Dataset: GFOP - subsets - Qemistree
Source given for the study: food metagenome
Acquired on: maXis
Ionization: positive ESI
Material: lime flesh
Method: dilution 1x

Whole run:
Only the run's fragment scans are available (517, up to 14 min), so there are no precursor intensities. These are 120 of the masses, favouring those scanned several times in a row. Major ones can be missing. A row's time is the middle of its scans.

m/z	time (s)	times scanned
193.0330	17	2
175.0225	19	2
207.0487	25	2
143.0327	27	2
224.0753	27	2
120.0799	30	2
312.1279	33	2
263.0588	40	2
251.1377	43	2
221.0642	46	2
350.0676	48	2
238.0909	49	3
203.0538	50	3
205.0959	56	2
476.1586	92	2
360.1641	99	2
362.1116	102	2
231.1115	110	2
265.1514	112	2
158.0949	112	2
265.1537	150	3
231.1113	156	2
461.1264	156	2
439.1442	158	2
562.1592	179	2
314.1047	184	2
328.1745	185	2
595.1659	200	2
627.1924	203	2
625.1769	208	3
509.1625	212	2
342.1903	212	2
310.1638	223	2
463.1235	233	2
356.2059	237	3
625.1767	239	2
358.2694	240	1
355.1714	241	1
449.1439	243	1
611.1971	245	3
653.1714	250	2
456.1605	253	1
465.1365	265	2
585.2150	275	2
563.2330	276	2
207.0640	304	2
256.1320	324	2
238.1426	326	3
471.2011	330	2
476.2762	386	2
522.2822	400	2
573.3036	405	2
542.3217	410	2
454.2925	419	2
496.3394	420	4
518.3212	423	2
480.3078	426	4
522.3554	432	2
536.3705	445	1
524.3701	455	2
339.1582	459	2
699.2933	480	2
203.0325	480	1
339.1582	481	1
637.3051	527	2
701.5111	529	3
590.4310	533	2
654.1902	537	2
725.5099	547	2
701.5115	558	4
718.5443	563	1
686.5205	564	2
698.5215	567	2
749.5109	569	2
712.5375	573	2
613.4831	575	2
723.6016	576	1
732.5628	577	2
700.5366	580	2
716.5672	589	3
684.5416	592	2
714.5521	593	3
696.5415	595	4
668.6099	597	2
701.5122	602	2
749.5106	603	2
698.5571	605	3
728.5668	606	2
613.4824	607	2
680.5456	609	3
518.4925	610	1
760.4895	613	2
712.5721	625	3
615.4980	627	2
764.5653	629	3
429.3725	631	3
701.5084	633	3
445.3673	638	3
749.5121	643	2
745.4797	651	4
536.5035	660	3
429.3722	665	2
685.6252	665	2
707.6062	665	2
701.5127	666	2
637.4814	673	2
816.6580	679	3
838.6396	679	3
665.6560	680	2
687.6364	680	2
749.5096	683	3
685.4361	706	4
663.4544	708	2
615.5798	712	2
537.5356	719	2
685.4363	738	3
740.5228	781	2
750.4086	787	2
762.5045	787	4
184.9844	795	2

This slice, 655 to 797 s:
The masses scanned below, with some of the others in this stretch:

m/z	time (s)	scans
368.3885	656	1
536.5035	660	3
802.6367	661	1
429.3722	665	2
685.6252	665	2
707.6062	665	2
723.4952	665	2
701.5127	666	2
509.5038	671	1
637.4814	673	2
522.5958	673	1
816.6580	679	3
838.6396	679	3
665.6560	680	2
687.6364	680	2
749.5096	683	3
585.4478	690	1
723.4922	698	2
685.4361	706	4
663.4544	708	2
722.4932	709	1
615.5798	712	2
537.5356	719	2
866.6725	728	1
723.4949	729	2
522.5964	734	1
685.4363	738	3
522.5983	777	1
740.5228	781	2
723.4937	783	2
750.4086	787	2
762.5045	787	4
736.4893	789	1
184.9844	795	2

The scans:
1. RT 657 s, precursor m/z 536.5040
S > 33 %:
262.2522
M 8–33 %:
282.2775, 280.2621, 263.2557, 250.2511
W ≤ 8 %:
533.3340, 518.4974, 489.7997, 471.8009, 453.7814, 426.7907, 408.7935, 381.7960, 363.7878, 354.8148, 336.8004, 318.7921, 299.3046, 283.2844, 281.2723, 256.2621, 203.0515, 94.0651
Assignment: A weak lead: Cer 34:2;O2, C34H65NO3, [M+H]+.
Annotated peaks: 282.2775: C18H36NO+ | 280.2621: C18H34NO+ | 262.2522: C18H32N+ | 250.2511: C17H32N+ | 94.0651: C6H8N+

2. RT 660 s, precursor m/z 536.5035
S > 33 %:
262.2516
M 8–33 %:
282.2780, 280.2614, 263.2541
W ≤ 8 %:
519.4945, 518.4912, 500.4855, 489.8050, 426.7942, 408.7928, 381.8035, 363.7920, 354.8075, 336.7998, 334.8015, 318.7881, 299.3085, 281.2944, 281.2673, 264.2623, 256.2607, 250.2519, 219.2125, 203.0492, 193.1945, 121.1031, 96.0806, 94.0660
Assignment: A weak lead: Cer 34:2;O2, C34H65NO3, [M+H]+.
Annotated peaks: 282.2780: C18H36NO+ | 280.2614: C18H34NO+ | 262.2516: C18H32N+ | 250.2519: C17H32N+ | 94.0660: C6H8N+

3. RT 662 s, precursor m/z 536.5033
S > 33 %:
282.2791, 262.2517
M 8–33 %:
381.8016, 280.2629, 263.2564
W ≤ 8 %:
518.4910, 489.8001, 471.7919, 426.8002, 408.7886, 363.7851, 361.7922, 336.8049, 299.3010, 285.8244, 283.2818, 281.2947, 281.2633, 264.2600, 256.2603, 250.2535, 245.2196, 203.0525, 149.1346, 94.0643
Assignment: A weak lead: Cer 34:2;O2, C34H65NO3, [M+H]+.
Annotated peaks: 282.2791: C18H36NO+ | 280.2629: C18H34NO+ | 262.2517: C18H32N+ | 256.2603: C16H34NO+ | 250.2535: C17H32N+

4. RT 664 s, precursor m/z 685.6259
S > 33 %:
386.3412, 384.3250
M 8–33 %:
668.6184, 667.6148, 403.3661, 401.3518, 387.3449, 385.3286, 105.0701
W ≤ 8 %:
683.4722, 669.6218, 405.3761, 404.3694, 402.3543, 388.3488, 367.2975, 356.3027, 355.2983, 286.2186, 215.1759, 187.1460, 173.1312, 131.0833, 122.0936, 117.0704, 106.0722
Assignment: Tentative composition C44H81N2O3+.
Possible structures for C44H80N2O3 [M+H]+ (probability): 0.26 CCCCCCCCCCCCCCCCCC(=O)NCc1cccc(CNC(=O)CCCCCCCCCCC(O)CCCCCC)c1 | 0.74 something else
Annotated peaks: 667.6148: C44H79N2O2+ (H2O lost) | 403.3661: C26H47N2O+ | 401.3518: C26H45N2O+ | 386.3412: C26H44NO+ | 384.3250: C26H42NO+ | 355.2983: C25H39O+ | 105.0701: C8H9+

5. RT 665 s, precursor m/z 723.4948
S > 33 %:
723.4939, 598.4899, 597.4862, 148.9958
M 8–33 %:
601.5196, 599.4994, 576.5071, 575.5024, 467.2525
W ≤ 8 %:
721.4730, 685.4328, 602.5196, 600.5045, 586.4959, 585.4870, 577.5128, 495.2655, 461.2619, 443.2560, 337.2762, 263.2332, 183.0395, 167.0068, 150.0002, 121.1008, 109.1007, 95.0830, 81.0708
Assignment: [M+Na]+ of C39H73O8P; a weak lead is CCCCCC=CCC=CCCCCCCCC(=O)OCC(COP(=O)(O)OCC)OC(=O)CCCCCCCCCCCCCCC or something close to it.
Annotated peaks: 723.4939: C39H73NaO8P+ precursor | 599.4994: C37H68NaO4+ | 585.4870: C38H65O4+ | 467.2525: C23H41NaO6P+ | 148.9958: C2H7NaO4P+ | 109.1007: C8H13+

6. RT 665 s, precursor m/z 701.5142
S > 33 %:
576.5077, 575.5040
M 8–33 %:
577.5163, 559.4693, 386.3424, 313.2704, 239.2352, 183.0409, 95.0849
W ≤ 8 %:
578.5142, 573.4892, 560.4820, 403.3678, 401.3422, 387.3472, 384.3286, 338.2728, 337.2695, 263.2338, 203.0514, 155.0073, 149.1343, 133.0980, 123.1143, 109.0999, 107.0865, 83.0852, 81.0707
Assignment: [M+H]+ of C39H73O8P; a weak lead is 1-palmitoyl-2-linoleoyl-glycero-3-phosphoethanol, CCCCCC=CCC=CCCCCCCCC(=O)OC(COC(=O)CCCCCCCCCCCCCCC)COP(=O)(O)OCC or something close to it. Likely class: Glycerophospholipids.
Annotated peaks: 577.5163: C37H69O4+ | 575.5040: C37H67O4+ | 573.4892: C37H65O4+ | 559.4693: C36H63O4+ | 401.3422: C27H45O2+ | 337.2695: C21H37O3+ | 313.2704: C19H37O3+ | 263.2338: C18H31O+ | 239.2352: C16H31O+ | 183.0409: C5H12O5P+ | 109.0999: C8H13+ | 95.0849: C7H11+ | 83.0852: C6H11+

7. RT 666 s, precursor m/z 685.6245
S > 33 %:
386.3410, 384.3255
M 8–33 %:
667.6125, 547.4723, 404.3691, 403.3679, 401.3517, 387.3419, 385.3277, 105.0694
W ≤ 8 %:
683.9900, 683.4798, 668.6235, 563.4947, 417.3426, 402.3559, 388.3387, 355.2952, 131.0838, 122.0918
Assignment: Tentative composition C44H81N2O3+.
Possible structures for C44H80N2O3 [M+H]+ (probability): 0.26 CCCCCCCCCCCCCCCCCC(=O)NCc1cccc(CNC(=O)CCCCCCCCCCC(O)CCCCCC)c1 | 0.74 something else
Annotated peaks: 667.6125: C44H79N2O2+ (H2O lost) | 403.3679: C26H47N2O+ | 401.3517: C26H45N2O+ | 386.3410: C26H44NO+ | 384.3255: C26H42NO+ | 105.0694: C8H9+

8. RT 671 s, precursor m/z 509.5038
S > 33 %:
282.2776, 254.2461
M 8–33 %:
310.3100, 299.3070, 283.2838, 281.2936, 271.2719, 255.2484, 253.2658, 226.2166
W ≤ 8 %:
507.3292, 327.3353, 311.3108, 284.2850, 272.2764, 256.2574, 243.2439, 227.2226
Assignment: [M+H]+ of C32H64N2O2; a weak lead is N-[2-(tetradecanoylamino)ethyl]hexadecanamide, CCCCCCCCCCCCCCCC(=O)NCCNC(=O)CCCCCCCCCCCCC or something close to it.
Annotated peaks: 310.3100: C20H40NO+ | 282.2776: C18H36NO+ | 281.2936: C18H37N2+ | 271.2719: C16H35N2O+ | 254.2461: C16H32NO+ | 226.2166: C14H28NO+

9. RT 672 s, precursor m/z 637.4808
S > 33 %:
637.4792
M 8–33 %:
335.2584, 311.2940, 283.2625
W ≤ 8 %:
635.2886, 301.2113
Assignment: Tentative composition C39H66NaO5+.
Annotated peaks: 637.4792: C39H66NaO5+ precursor | 335.2584: C21H35O3+ | 311.2940: C20H39O2+ | 301.2113: C18H30NaO2+ | 283.2625: C18H35O2+

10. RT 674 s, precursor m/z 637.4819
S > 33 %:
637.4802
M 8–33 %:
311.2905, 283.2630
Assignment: C39H66NaO5+; most likely C39H66O5 as [M+Na]+. No structure assigned.
Annotated peaks: 637.4802: C39H66NaO5+ precursor | 311.2905: C20H39O2+ | 283.2630: C18H35O2+

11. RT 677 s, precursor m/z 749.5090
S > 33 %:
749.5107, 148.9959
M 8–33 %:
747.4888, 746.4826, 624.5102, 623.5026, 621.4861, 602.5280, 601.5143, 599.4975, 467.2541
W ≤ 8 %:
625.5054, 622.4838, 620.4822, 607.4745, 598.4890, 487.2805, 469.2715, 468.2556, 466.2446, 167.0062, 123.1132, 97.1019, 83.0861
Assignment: [M+Na]+ of C41H75O8P; a weak lead is CCCCCC=CCC=CCCCCCCCC(=O)OC(COC(=O)CCCCCCCC=CCCCCCCCC)COP(=O)(O)OCC or something close to it.
Annotated peaks: 749.5107: C41H75NaO8P+ precursor | 167.0062: C2H9NaO5P+ | 148.9959: C2H7NaO4P+ | 97.1019: C7H13+

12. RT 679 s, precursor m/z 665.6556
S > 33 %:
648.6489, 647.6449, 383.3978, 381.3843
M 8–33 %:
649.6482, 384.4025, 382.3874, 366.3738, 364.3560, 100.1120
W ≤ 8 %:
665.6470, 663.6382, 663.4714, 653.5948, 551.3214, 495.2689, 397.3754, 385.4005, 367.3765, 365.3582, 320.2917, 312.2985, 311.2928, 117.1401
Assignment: C42H85N2O3+; most likely C42H84N2O3 as [M+H]+. No structure assigned.
Possible structures for C42H84N2O3 [M+H]+ (probability): 0.19 CCCCCCCCCCCCCCCCCC(=O)NCCCCCCNC(=O)CCCCCCCCCCC(O)CCCCCC (in silico) | 0.81 something else
Annotated peaks: 665.6470: C42H85N2O3+ precursor | 647.6449: C42H83N2O2+ (H2O lost) | 383.3978: C24H51N2O+ | 381.3843: C24H49N2O+ | 366.3738: C24H48NO+ | 364.3560: C24H46NO+ | 311.2928: C20H39O2+ | 100.1120: C6H14N+

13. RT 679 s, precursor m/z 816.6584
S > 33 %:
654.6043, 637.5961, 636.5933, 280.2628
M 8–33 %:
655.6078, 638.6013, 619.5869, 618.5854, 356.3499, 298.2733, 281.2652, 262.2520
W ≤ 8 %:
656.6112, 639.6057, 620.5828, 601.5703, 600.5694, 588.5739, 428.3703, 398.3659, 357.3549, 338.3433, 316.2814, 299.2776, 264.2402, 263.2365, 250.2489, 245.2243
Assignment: A weak lead: HexCer 40:1;O4, C46H89NO10, [M+H]+. This scan alone may not settle the call.
Annotated peaks: 654.6043: C40H80NO5+ | 636.5933: C40H78NO4+ | 356.3499: C22H46NO2+ | 316.2814: C18H38NO3+ | 298.2733: C18H36NO2+ | 280.2628: C18H34NO+ | 263.2365: C18H31O+ | 262.2520: C18H32N+ | 245.2243: C18H29+

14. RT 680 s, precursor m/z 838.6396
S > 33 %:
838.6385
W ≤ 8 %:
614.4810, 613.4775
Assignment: Elutes with scan 13, and together they fit one molecule, C46H89NO10, as [M+H]+ there and [M+Na]+ here. The ion is then C46H89NNaO10+.

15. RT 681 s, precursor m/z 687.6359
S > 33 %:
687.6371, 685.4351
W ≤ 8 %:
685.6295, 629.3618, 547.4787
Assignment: Appears at about the same time as scan 12, and together they fit one molecule, C42H84N2O3, as [M+H]+ there and [M+Na]+ here. The ion is then C42H84N2NaO3+.

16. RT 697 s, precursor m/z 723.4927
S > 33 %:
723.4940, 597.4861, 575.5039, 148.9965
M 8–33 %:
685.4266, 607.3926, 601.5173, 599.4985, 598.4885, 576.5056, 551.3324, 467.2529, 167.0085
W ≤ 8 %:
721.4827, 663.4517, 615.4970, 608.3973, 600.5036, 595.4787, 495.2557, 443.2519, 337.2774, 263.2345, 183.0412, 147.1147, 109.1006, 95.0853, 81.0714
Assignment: [M+Na]+ of C39H73O8P; a weak lead is CCCCCC=CCC=CCCCCCCCC(=O)OCC(COP(=O)(O)OCC)OC(=O)CCCCCCCCCCCCCCC or something close to it. Likely class: Glycerophospholipids.
Annotated peaks: 723.4940: C39H73NaO8P+ precursor | 601.5173: C37H70NaO4+ | 599.4985: C37H68NaO4+ | 575.5039: C37H67O4+ | 467.2529: C23H41NaO6P+ | 148.9965: C2H7NaO4P+ | 109.1006: C8H13+ | 95.0853: C7H11+

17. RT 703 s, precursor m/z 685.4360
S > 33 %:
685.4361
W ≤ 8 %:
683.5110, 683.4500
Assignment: Ion formula C42H63NaO4P+; adduct and structure open. This ion alone may not settle the call.

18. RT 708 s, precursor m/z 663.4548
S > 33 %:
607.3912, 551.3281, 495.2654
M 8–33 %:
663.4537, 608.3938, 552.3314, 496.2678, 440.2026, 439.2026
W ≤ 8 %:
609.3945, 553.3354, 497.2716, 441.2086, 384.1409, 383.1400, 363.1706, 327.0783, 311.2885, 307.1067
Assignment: C42H63O4P, seen as [M+H]+. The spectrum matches Tris(2,4-di-tert-butylphenyl)phosphate, CC(C)(C)c1cc(C(C)(C)C)ccc1OP(=O)(Oc1ccc(C(C)(C)C)cc1C(C)(C)C)Oc1ccc(C(C)(C)C)cc1C(C)(C)C (MSI level 2).
Annotated peaks: 663.4537: C42H64O4P+ precursor | 607.3912: C38H56O4P+ (C4H8 lost) | 551.3281: C34H48O4P+ | 495.2654: C30H40O4P+ | 439.2026: C26H32O4P+ | 383.1400: C22H24O4P+

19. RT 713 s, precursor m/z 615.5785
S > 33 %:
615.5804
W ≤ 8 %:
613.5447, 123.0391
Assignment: Ion formula C38H76N2NaO2+; adduct and structure open. This ion alone may not settle the call.

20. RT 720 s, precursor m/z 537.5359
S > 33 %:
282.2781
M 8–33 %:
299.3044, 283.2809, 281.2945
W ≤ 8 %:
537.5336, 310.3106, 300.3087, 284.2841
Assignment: [M+H]+ of C34H68N2O2; a weak lead is N-[2-(hexadecanoylamino)ethyl]hexadecanamide, CCCCCCCCCCCCCCCC(=O)NCCNC(=O)CCCCCCCCCCCCCCC or something close to it.
Annotated peaks: 537.5336: C34H69N2O2+ precursor | 299.3044: C18H39N2O+ | 282.2781: C18H36NO+ | 281.2945: C18H37N2+

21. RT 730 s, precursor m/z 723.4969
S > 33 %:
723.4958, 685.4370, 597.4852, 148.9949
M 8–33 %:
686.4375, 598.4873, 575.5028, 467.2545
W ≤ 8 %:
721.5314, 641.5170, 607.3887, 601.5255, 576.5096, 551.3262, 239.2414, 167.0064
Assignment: Tentative composition C39H73NaO8P+. Much of the strong signal is not assigned to this ion.

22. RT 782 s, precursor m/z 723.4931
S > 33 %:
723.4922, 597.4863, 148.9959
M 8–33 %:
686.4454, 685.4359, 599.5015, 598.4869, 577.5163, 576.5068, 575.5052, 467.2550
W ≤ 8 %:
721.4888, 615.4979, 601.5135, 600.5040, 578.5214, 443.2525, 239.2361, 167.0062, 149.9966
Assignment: [M+Na]+ of C39H73O8P; a weak lead is CCCCCC=CCC=CCCCCCCCC(=O)OCC(COP(=O)(O)OCC)OC(=O)CCCCCCCCCCCCCCC or something close to it. Likely class: Glycerophospholipids.
Annotated peaks: 599.5015: C37H68NaO4+ | 167.0062: C2H9NaO5P+ | 148.9959: C2H7NaO4P+

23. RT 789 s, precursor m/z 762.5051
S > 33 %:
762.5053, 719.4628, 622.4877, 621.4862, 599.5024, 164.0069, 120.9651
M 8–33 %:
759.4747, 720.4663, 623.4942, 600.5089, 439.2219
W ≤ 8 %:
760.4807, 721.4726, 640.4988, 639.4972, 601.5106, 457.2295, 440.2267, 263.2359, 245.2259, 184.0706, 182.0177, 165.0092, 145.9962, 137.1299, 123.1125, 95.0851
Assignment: Ion formula C41H74NNaO8P+; adduct and structure open. Likely class: Glycerophospholipids.
Annotated peaks: 762.5053: C41H74NNaO8P+ precursor | 719.4628: C39H69NaO8P+ (C2H5N lost) | 263.2359: C18H31O+ | 164.0069: C2H8NNaO4P+ | 145.9962: C2H6NNaO3P+

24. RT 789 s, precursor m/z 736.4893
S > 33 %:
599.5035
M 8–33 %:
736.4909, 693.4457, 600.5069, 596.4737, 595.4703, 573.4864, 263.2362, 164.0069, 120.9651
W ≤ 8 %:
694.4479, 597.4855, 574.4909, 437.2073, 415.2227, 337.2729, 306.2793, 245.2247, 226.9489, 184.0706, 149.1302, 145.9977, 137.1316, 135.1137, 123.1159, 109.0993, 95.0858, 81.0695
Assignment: C39H72NNaO8P+; most likely C39H72NO8P as [M+Na]+. No structure assigned. Likely class: Glycerophospholipids.
Annotated peaks: 736.4909: C39H72NNaO8P+ precursor | 693.4457: C37H67NaO8P+ (C2H5N lost) | 337.2729: C21H37O3+ | 306.2793: C20H36NO+ | 263.2362: C18H31O+ | 164.0069: C2H8NNaO4P+

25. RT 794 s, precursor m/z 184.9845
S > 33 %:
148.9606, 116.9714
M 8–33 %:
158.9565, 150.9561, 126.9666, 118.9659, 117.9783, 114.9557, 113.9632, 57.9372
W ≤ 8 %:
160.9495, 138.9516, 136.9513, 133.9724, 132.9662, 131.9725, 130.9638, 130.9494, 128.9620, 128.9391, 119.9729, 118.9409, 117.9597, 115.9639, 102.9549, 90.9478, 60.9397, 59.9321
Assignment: Likely inorganic or metal-containing ion.

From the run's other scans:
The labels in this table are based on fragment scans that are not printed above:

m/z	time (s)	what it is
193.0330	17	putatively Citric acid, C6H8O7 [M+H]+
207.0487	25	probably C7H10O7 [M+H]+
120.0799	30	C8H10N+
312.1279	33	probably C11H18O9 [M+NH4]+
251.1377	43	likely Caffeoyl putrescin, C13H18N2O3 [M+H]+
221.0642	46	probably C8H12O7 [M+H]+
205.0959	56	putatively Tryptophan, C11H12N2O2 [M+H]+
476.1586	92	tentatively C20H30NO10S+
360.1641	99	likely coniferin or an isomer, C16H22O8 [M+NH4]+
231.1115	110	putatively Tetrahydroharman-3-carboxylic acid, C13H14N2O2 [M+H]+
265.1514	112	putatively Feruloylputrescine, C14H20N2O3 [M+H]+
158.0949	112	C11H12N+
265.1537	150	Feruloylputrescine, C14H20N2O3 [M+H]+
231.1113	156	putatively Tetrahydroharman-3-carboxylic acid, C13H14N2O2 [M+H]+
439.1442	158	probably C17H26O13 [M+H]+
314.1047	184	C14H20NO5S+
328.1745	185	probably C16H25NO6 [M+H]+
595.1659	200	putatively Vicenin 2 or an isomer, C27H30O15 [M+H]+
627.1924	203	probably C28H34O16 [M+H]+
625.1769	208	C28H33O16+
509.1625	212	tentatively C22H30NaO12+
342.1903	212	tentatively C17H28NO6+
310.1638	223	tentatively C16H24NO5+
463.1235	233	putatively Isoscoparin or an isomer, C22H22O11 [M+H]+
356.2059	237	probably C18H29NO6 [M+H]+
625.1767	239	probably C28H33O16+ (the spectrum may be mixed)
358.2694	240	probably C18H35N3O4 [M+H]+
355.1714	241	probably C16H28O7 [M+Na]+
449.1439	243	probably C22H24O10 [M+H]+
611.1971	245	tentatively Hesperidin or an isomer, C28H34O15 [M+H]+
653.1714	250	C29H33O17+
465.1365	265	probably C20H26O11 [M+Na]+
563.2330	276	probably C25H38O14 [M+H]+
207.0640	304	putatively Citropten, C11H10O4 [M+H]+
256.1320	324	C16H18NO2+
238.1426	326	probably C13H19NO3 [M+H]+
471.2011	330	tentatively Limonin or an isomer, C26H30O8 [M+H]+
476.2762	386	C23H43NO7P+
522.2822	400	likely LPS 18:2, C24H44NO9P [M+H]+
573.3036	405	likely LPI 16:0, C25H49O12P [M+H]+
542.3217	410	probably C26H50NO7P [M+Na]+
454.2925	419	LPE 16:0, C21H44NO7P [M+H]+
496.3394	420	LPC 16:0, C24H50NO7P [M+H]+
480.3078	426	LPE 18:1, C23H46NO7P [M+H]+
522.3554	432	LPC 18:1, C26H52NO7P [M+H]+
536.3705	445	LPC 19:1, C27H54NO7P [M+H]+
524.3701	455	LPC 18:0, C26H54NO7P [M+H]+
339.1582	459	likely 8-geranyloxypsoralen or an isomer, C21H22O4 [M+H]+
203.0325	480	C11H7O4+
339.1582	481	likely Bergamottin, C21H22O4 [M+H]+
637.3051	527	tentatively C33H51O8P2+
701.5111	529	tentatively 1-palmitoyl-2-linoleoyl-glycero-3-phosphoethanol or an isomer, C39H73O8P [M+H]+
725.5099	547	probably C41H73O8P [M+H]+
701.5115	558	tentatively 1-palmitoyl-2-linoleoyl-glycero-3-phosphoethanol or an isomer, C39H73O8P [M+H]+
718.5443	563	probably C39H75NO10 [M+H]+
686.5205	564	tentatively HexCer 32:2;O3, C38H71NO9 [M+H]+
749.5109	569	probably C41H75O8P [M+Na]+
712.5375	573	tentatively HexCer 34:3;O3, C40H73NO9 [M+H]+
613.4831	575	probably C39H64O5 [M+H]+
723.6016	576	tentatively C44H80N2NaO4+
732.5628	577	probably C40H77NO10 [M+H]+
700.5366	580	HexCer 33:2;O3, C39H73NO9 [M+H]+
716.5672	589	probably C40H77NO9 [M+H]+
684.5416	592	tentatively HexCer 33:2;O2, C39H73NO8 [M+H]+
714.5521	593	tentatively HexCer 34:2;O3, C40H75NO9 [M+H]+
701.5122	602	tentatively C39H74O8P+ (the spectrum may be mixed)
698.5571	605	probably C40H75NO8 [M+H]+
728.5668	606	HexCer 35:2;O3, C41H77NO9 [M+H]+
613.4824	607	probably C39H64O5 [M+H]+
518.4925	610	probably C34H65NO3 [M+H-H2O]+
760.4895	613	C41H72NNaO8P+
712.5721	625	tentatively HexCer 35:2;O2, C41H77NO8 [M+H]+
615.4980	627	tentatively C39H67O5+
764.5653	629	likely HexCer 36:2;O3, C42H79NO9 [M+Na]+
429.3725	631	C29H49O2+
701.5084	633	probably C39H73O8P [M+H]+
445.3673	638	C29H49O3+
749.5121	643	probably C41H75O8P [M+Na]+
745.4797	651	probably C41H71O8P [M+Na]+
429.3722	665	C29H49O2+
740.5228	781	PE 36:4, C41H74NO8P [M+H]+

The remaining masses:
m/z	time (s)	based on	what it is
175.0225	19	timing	probably [M+H-H2O]+ of the molecule that gives 193.0330 (putatively Citric acid)
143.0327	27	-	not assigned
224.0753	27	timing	probably [M+NH4]+ of the molecule that gives 207.0487 (C7H10O7)
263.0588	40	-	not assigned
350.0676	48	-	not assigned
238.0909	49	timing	probably [M+NH4]+ of the molecule that gives 221.0642 (C8H12O7)
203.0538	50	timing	probably [M+H-H2O]+ of the molecule that gives 221.0642 (C8H12O7)
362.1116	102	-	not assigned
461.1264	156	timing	probably [M+Na]+ of the molecule that gives 439.1442 (C17H26O13)
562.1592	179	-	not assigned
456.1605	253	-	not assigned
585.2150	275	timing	probably [M+Na]+ of the molecule that gives 563.2330 (C25H38O14)
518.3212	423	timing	probably [M+Na]+ of the molecule that gives 496.3394 (LPC 16:0)
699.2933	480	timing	probably [2M+Na]+ of the molecule that gives 339.1582 (likely Bergamottin)
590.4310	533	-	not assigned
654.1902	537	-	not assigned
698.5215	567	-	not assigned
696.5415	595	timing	probably [M+H-H2O]+ of the molecule that gives 714.5521 (tentatively HexCer 34:2;O3)
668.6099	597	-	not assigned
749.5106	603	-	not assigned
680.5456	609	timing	probably [M+H-H2O]+ of the molecule that gives 698.5571 (C40H75NO8)
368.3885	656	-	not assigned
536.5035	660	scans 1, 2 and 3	tentatively Cer 34:2;O2, C34H65NO3 [M+H]+
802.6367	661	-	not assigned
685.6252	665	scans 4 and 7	tentatively C44H81N2O3+
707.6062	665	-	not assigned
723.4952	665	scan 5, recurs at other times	tentatively CCCCCC=CCC=CCCCCCCCC(=O)OCC(COP(=O)(O)OCC)OC(=O)CCCCCCCCCCCCCCC or an isomer, C39H73O8P [M+Na]+ (perhaps background, or a peak's tail)
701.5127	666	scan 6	tentatively 1-palmitoyl-2-linoleoyl-glycero-3-phosphoethanol or an isomer, C39H73O8P [M+H]+
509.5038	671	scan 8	tentatively N-[2-(tetradecanoylamino)ethyl]hexadecanamide or an isomer, C32H64N2O2 [M+H]+, usually a lab contaminant
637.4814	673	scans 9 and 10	probably C39H66O5 [M+Na]+
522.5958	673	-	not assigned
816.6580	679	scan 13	tentatively HexCer 40:1;O4, C46H89NO10 [M+H]+
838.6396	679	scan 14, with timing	probably [M+Na]+ of the molecule that gives 816.6580 (tentatively HexCer 40:1;O4)
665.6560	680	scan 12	probably C42H84N2O3 [M+H]+
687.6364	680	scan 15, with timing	probably [M+Na]+ of the molecule that gives 665.6560 (C42H84N2O3)
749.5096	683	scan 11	tentatively CCCCCC=CCC=CCCCCCCCC(=O)OC(COC(=O)CCCCCCCC=CCCCCCCCC)COP(=O)(O)OCC or an isomer, C41H75O8P [M+Na]+
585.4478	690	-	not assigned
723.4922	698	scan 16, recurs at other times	tentatively CCCCCC=CCC=CCCCCCCCC(=O)OCC(COP(=O)(O)OCC)OC(=O)CCCCCCCCCCCCCCC or an isomer, C39H73O8P [M+Na]+ (perhaps background, or a peak's tail)
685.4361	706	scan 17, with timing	probably [M+Na]+ of the molecule that gives 663.4544 (putatively Tris(2,4-di-tert-butylphenyl)phosphate), usually a lab contaminant
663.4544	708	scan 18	putatively Tris(2,4-di-tert-butylphenyl)phosphate, C42H63O4P [M+H]+, usually a lab contaminant
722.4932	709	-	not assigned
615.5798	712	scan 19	probably C38H76N2NaO2+
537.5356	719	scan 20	tentatively N-[2-(hexadecanoylamino)ethyl]hexadecanamide or an isomer, C34H68N2O2 [M+H]+, usually a lab contaminant
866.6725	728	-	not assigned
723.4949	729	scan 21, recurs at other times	tentatively C39H73NaO8P+ (the spectrum may be mixed) (perhaps background, or a peak's tail)
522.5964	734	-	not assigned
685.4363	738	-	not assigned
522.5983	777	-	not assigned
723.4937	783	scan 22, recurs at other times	tentatively CCCCCC=CCC=CCCCCCCCC(=O)OCC(COP(=O)(O)OCC)OC(=O)CCCCCCCCCCCCCCC or an isomer, C39H73O8P [M+Na]+ (perhaps background, or a peak's tail)
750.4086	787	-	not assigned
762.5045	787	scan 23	C41H74NNaO8P+
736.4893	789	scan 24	probably C39H72NO8P [M+Na]+
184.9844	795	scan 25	probably an inorganic or metal-containing ion

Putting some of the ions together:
- At 17 s, 2 masses probably come from one molecule, putatively Citric acid (C6H8O7): 193.0330 [M+H]+ and 175.0225 [M+H-H2O]+.
- At 25 s, 2 masses probably come from one molecule, C7H10O7: 207.0487 [M+H]+ and 224.0753 [M+NH4]+.
- At 46 s, 3 masses probably come from one molecule, C8H12O7: 221.0642 [M+H]+, 238.0909 [M+NH4]+ and 203.0538 [M+H-H2O]+.
- At 158 s, 2 masses probably come from one molecule, C17H26O13: 439.1442 [M+H]+ and 461.1264 [M+Na]+.
- At 276 s, 2 masses probably come from one molecule, C25H38O14: 563.2330 [M+H]+ and 585.2150 [M+Na]+.
- At 420 s, 2 masses probably come from one molecule, LPC 16:0 (C24H50NO7P): 496.3394 [M+H]+ and 518.3212 [M+Na]+.
- At 481 s, 2 masses probably come from one molecule, likely Bergamottin (C21H22O4): 339.1582 [M+H]+ and 699.2933 [2M+Na]+.
- At 593 s, 2 masses probably come from one molecule, tentatively HexCer 34:2;O3 (C40H75NO9): 714.5521 [M+H]+ and 696.5415 [M+H-H2O]+.
- At 605 s, 2 masses probably come from one molecule, C40H75NO8: 698.5571 [M+H]+ and 680.5456 [M+H-H2O]+.
- At 679 s, 2 masses probably come from one molecule, tentatively HexCer 40:1;O4 (C46H89NO10): 816.6580 [M+H]+ and 838.6396 [M+Na]+.
- At 680 s, 2 masses probably come from one molecule, C42H84N2O3: 665.6560 [M+H]+ and 687.6364 [M+Na]+.
- At 708 s, 2 masses probably come from one molecule, putatively Tris(2,4-di-tert-butylphenyl)phosphate (C42H63O4P), usually a lab contaminant: 663.4544 [M+H]+ and 685.4361 [M+Na]+.